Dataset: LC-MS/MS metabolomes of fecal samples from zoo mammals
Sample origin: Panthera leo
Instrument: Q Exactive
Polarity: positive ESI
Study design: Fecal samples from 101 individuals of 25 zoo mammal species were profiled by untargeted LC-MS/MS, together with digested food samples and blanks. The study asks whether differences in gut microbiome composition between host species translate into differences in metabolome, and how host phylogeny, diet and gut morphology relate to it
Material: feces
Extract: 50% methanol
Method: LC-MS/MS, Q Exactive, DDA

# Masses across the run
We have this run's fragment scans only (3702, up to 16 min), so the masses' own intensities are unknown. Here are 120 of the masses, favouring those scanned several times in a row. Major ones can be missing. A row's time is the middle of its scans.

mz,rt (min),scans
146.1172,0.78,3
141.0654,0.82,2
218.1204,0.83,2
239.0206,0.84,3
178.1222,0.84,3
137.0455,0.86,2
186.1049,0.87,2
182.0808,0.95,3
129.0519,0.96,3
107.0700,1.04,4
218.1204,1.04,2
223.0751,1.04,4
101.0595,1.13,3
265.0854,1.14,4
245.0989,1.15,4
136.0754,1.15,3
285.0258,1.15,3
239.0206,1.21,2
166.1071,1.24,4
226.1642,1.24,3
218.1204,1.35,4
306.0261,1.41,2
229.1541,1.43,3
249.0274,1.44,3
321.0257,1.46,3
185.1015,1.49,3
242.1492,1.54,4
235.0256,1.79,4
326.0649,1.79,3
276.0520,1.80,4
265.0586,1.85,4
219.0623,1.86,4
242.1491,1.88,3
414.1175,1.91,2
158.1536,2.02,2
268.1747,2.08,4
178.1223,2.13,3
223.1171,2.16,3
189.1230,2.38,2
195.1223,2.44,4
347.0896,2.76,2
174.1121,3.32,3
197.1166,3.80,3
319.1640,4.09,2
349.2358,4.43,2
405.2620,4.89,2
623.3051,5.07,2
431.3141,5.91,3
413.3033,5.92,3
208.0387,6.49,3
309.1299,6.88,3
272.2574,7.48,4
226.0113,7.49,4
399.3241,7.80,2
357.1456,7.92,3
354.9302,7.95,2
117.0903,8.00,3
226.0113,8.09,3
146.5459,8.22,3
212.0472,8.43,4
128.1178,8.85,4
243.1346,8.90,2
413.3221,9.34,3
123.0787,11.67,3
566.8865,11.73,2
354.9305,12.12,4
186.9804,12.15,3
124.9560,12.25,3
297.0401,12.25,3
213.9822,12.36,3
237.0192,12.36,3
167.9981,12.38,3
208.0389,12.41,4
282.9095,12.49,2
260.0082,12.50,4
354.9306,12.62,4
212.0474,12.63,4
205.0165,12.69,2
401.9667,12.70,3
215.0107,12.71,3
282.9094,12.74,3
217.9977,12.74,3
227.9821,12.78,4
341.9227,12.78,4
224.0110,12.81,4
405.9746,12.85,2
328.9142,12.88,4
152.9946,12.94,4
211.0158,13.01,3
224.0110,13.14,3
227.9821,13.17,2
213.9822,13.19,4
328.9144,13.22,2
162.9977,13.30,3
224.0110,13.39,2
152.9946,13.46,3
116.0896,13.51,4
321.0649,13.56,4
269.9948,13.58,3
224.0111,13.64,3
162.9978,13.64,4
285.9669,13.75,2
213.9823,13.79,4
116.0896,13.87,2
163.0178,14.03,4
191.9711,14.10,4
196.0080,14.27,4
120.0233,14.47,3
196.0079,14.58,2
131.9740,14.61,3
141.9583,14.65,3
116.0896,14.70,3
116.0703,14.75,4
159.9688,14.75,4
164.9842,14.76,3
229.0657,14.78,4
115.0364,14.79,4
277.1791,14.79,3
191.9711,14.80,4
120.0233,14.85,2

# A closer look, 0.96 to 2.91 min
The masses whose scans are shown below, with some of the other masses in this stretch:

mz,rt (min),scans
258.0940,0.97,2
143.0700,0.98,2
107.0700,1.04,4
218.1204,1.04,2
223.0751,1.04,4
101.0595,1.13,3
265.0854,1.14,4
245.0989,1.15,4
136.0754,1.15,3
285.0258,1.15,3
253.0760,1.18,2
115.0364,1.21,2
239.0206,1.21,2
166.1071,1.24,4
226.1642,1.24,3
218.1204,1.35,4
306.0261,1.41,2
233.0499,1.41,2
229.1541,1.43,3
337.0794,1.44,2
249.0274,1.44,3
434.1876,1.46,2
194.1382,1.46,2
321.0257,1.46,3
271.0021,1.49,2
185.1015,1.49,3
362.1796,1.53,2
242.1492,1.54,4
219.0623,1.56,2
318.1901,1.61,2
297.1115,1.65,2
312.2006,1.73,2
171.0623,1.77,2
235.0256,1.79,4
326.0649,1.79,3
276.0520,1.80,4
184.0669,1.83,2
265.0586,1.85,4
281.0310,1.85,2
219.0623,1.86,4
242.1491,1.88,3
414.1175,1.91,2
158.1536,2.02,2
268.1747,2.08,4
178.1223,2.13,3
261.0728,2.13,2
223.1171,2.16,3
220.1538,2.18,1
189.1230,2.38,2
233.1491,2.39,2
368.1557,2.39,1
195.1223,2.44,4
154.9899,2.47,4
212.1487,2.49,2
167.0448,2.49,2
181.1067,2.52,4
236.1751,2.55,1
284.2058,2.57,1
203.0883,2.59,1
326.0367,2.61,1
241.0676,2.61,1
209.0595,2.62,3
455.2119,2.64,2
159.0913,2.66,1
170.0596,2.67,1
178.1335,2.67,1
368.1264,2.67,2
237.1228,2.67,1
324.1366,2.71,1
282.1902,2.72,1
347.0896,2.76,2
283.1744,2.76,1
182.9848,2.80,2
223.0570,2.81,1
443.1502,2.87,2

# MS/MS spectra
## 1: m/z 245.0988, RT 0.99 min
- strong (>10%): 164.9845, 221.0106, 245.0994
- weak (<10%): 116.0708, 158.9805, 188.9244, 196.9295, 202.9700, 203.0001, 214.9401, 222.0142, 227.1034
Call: Ion formula probably C9H18NaO6+. This ion alone may not settle the call.

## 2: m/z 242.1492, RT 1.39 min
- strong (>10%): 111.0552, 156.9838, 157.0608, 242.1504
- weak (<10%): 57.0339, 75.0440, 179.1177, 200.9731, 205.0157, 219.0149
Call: [M+H]+ of C11H19N3O3; best candidate, uncertain: leuhistin, CC(C)CC(N)C(O)(Cc1c[nH]cn1)C(=O)O.
Chance of each structure for C11H19N3O3 [M+H]+:
leuhistin, CC(C)CC(N)C(O)(Cc1c[nH]cn1)C(=O)O (69%)
something else (31%)

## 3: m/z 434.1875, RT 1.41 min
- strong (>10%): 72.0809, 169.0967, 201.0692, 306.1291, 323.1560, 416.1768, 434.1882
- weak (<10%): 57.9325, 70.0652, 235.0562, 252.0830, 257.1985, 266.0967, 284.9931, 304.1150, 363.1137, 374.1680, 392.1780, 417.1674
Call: Precursor loses C2H2O to 392.1780, C2H4O2 to 374.1680. C17H32N5O4S2+; most likely C17H31N5O4S2 as [M+H]+. No structure assigned. A better scan would help confirm this.

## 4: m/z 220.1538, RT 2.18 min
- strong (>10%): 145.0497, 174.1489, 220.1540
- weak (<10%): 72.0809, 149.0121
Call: Precursor loses CH2O2 to 174.1489. C10H22NO4+; most likely C10H21NO4 as [M+H]+. No structure assigned. A better scan would help confirm this.

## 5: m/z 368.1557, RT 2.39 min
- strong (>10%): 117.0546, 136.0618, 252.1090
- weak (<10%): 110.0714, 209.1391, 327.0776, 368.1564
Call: Assigned ions: 252.1090 C10H14N5O3+, 136.0618 C5H6N5+. C15H22N5O6+; most likely C15H21N5O6 as [M+H]+. No structure assigned.

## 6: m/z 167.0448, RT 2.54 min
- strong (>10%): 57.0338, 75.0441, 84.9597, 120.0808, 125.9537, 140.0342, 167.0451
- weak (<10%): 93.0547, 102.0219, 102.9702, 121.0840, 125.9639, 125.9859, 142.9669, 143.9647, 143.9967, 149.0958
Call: Precursor loses HCN to 140.0342. Ion formula C7H7N2O3+; adduct and structure open. A better scan would help confirm this.

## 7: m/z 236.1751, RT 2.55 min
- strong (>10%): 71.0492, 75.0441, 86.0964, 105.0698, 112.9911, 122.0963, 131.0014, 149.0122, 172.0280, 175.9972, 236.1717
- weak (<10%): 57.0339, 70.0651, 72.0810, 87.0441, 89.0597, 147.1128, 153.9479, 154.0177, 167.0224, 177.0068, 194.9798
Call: Ion formula probably C13H22N3O+. This ion alone may not settle the call. Much of the strong signal is not assigned to this ion.

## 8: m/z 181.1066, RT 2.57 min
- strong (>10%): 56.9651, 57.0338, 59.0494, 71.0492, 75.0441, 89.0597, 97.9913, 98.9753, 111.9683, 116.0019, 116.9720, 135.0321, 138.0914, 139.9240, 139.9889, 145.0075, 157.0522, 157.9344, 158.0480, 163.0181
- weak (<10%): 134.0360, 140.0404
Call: Assigned ions: 89.0597 C4H9O2+, 71.0492 C4H7O+, 59.0494 C3H7O+, 57.0338 C3H5O+. C7H17O5+; most likely C7H16O5 as [M+H]+. No structure assigned. Much of the strong signal is not assigned to this ion.

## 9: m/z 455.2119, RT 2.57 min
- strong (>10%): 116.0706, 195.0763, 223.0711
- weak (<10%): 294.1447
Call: Ion formula probably C20H31N4O8+. This ion alone may not settle the call.

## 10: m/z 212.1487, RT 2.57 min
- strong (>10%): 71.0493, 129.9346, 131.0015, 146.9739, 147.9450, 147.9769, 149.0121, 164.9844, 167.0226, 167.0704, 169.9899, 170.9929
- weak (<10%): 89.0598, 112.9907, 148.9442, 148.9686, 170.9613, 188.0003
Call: Ion formula probably C8H22NO5+. This ion alone may not settle the call. Much of the strong signal is not assigned to this ion.

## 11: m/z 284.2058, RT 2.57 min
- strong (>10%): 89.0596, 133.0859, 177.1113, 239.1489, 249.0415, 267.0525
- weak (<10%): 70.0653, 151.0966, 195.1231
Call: Precursor loses C2H7N to 239.1489. [M+NH4]+ of C12H26O6; best candidate, uncertain: 3,6,9,12,15-Pentaoxaheptadecan-1-ol, CCOCCOCCOCCOCCOCCO. Class: Organooxygen compounds.
Chance of each structure for C12H26O6 [M+NH4]+:
3,6,9,12,15-Pentaoxaheptadecan-1-ol, CCOCCOCCOCCOCCOCCO (53%)
something else (47%)

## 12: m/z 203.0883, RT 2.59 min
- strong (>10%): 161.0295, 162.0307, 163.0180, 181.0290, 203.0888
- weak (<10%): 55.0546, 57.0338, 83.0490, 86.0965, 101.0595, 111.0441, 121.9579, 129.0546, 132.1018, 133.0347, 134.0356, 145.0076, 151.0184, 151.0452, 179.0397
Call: By mass alone: 129.0546 C6H9O3+. No confident formula. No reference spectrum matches.

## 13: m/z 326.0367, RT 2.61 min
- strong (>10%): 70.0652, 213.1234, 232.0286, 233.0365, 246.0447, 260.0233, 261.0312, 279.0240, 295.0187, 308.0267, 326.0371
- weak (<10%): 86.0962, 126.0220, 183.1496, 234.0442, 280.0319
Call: Precursor loses H2O to 308.0267. Peaks explained: 308.0267 C11H10N5O2S2+, 260.0233 C10H6N5O2S+. Likely Urothion, CSc1c(C(O)CO)sc2nc3nc(N)[nH]c(=O)c3nc12 (C11H11N5O3S2, [M+H]+).
Chance of each structure for C11H11N5O3S2 [M+H]+:
Urothion, CSc1c(C(O)CO)sc2nc3nc(N)[nH]c(=O)c3nc12 (76%)
something else (24%)

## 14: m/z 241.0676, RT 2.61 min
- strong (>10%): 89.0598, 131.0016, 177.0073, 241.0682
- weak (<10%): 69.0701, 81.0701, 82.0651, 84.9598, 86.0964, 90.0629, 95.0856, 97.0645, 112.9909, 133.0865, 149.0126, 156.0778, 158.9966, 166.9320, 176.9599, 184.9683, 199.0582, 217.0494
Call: Precursor loses C2H2O to 199.0582. By mass alone: 97.0645 C6H9O+, 89.0598 C4H9O2+, 82.0651 C5H8N+, 81.0701 C6H9+, 69.0701 C5H9+. No confident formula. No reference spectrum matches.

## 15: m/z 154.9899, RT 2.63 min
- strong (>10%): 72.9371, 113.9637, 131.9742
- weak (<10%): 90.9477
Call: Reads as inorganic or metal-containing ion.

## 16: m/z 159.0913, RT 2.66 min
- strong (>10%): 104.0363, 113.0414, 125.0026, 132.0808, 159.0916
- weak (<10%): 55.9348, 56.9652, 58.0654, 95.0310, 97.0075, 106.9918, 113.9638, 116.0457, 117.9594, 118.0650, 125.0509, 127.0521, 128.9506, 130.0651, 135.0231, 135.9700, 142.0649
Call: Precursor loses NH3 to 142.0649, HCN to 132.0808. Ion formula probably C10H11N2+.

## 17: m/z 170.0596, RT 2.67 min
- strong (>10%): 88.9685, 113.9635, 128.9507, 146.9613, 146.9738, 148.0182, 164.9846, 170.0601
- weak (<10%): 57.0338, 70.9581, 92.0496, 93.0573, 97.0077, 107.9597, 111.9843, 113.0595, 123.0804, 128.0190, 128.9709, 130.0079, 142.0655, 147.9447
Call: Precursor loses CO to 142.0655. Ion formula C11H8NO+; adduct and structure open. A better scan would help confirm this.

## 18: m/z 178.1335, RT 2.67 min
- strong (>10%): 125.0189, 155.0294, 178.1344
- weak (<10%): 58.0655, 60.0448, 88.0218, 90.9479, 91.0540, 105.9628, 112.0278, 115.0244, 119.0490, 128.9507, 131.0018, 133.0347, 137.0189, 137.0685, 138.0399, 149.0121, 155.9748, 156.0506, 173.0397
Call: Ion formula probably C10H16N3+. The call may need more than this one scan.

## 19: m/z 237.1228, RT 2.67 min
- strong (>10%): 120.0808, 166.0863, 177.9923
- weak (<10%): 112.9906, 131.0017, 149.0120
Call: Tentatively Ala-phe, CC(N)C(=O)NC(Cc1ccccc1)C(=O)O or a related isomer (C12H16N2O3, [M+H]+). A better scan would help confirm this.
Chance of each structure for C12H16N2O3 [M+H]+:
Ala-phe, CC(N)C(=O)NC(Cc1ccccc1)C(=O)O (31%)
beta-Ala-Phe, NCCC(=O)NC(Cc1ccccc1)C(=O)O (19%)
something else (50%)

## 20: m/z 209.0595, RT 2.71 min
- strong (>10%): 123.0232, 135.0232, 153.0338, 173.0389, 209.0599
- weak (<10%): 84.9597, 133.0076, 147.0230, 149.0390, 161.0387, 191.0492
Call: Precursor loses H2O to 191.0492, 2 H2O to 173.0389. Ranked ion formulas (unconfirmed): C14H9O2+ 0.85. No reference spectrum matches.

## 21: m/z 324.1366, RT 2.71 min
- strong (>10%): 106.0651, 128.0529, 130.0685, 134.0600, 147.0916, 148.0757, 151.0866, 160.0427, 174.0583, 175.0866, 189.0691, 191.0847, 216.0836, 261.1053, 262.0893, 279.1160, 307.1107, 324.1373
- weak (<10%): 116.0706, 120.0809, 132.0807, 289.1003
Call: Precursor loses NH3 to 307.1107, CH3NO to 279.1160. Assigned ions: 174.0583 C7H12NO2S+, 106.0651 C7H8N+. Likely CC1(C)SC(CNC(=O)C(N)c2ccccc2)NC1C(=O)O (C15H21N3O3S, [M+H]+).
Chance of each structure for C15H21N3O3S [M+H]+:
CC1(C)SC(CNC(=O)C(N)c2ccccc2)NC1C(=O)O (71%)
something else (29%)

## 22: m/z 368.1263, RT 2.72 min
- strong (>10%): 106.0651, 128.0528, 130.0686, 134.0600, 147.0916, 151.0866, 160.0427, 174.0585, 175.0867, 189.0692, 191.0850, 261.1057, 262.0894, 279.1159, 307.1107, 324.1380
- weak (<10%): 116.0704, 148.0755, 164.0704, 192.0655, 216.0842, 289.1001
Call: Precursor loses CO2 to 324.1380. Tentatively CC1(C)SC(C(NC(=O)C(N)c2ccccc2)C(=O)O)NC1C(=O)O or a related isomer (C16H21N3O5S, [M+H]+).

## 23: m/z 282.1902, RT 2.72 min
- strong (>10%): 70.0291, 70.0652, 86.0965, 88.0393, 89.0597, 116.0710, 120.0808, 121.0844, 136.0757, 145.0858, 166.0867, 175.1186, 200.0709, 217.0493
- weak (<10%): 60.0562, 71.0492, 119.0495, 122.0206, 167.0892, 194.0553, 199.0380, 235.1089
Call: Ion formula C12H28NO6+; adduct and structure open. A better scan would help confirm this.

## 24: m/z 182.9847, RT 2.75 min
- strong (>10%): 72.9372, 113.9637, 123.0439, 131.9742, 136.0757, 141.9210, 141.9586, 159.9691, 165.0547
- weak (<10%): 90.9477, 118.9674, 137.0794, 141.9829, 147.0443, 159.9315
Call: Reads as inorganic or metal-containing ion.

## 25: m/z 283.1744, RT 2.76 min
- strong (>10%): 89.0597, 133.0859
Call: Likely Hexaethylene glycol, OCCOCCOCCOCCOCCOCCO (C12H26O7, [M+H]+). Class: Organooxygen compounds.
Chance of each structure for C12H26O7 [M+H]+:
Hexaethylene glycol, OCCOCCOCCOCCOCCOCCO (83%)
something else (17%)

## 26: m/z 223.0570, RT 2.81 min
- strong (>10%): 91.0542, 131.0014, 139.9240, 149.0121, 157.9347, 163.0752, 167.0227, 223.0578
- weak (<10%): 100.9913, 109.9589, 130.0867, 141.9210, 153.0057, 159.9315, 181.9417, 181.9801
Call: Ion formula C9H12NaO5+; adduct and structure open. This ion alone may not settle the call. Much of the strong signal is not assigned to this ion.

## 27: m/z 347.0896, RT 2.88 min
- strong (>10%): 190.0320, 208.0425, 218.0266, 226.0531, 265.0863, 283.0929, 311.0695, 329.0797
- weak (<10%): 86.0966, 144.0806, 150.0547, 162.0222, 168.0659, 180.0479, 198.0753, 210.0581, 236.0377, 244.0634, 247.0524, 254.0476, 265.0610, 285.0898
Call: Precursor loses H2O to 329.0797, 2 H2O to 311.0695. Ion formula probably C13H19N2O7S+.

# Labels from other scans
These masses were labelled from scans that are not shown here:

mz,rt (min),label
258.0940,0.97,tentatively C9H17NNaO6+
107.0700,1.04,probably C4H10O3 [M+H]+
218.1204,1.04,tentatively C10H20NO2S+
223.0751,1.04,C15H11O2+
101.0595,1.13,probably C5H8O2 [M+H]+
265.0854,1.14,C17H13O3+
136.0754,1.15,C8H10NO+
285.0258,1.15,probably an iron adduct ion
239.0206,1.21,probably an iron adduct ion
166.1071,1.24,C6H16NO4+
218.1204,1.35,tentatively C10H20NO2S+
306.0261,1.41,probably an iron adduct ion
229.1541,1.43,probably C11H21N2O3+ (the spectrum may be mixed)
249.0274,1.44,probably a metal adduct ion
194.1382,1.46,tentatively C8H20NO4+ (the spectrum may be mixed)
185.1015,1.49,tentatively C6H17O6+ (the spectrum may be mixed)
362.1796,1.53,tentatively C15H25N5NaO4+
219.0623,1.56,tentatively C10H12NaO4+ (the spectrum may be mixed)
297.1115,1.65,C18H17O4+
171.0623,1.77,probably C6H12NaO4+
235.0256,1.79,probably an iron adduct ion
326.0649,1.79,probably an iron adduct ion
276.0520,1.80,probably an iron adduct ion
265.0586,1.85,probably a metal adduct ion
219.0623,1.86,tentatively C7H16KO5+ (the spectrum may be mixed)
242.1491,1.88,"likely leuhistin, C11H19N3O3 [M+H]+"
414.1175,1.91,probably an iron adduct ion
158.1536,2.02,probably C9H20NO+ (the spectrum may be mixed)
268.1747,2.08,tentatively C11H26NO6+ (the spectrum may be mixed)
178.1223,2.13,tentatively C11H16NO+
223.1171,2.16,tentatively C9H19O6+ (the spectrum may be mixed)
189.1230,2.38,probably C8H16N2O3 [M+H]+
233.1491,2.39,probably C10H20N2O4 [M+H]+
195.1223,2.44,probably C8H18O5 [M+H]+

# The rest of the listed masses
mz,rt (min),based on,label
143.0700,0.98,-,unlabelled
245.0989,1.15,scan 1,tentatively C9H18NaO6+
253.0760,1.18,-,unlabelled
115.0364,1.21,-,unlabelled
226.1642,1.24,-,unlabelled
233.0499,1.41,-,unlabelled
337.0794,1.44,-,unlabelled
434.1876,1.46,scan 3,probably C17H31N5O4S2 [M+H]+
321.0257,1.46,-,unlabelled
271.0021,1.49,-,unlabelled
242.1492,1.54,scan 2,"tentatively leuhistin, C11H19N3O3 [M+H]+"
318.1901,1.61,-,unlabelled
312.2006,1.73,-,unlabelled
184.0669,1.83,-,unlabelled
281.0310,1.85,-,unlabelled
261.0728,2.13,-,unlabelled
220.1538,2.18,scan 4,probably C10H21NO4 [M+H]+
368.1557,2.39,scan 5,probably C15H21N5O6 [M+H]+
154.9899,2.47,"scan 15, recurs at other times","probably an inorganic or metal-containing ion (perhaps background, or a peak's tail)"
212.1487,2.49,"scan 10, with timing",probably [M+NH4]+ of the molecule that gives 195.1223 (C8H18O5)
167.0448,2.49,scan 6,probably C7H7N2O3+
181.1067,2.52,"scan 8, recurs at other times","probably C7H16O5 [M+H]+ (the spectrum may be mixed) (perhaps background, or a peak's tail)"
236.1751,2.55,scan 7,tentatively C13H22N3O+ (the spectrum may be mixed)
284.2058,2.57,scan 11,"tentatively 3,6,9,12,15-Pentaoxaheptadecan-1-ol, C12H26O6 [M+NH4]+, usually a lab contaminant"
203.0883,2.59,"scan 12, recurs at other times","unlabelled (perhaps background, or a peak's tail)"
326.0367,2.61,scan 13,"likely Urothion, C11H11N5O3S2 [M+H]+"
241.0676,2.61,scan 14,unlabelled
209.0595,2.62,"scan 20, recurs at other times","unlabelled (perhaps background, or a peak's tail)"
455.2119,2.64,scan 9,tentatively C20H31N4O8+
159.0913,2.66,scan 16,tentatively C10H11N2+
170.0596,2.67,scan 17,probably C11H8NO+
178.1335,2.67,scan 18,tentatively C10H16N3+
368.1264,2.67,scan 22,"tentatively CC1(C)SC(C(NC(=O)C(N)c2ccccc2)C(=O)O)NC1C(=O)O or an isomer, C16H21N3O5S [M+H]+"
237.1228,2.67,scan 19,"tentatively Ala-phe or an isomer, C12H16N2O3 [M+H]+"
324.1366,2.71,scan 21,"likely CC1(C)SC(CNC(=O)C(N)c2ccccc2)NC1C(=O)O, C15H21N3O3S [M+H]+"
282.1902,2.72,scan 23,probably C12H28NO6+
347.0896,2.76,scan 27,tentatively C13H19N2O7S+
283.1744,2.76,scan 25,"likely Hexaethylene glycol, C12H26O7 [M+H]+, usually a lab contaminant"
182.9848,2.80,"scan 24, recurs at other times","probably an inorganic or metal-containing ion (perhaps background, or a peak's tail)"
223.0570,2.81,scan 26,probably C9H12NaO5+ (the spectrum may be mixed)
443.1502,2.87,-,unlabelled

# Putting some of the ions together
- At 2.44 min, 2 masses probably come from one molecule, C8H18O5: 195.1223 [M+H]+ and 212.1487 [M+NH4]+.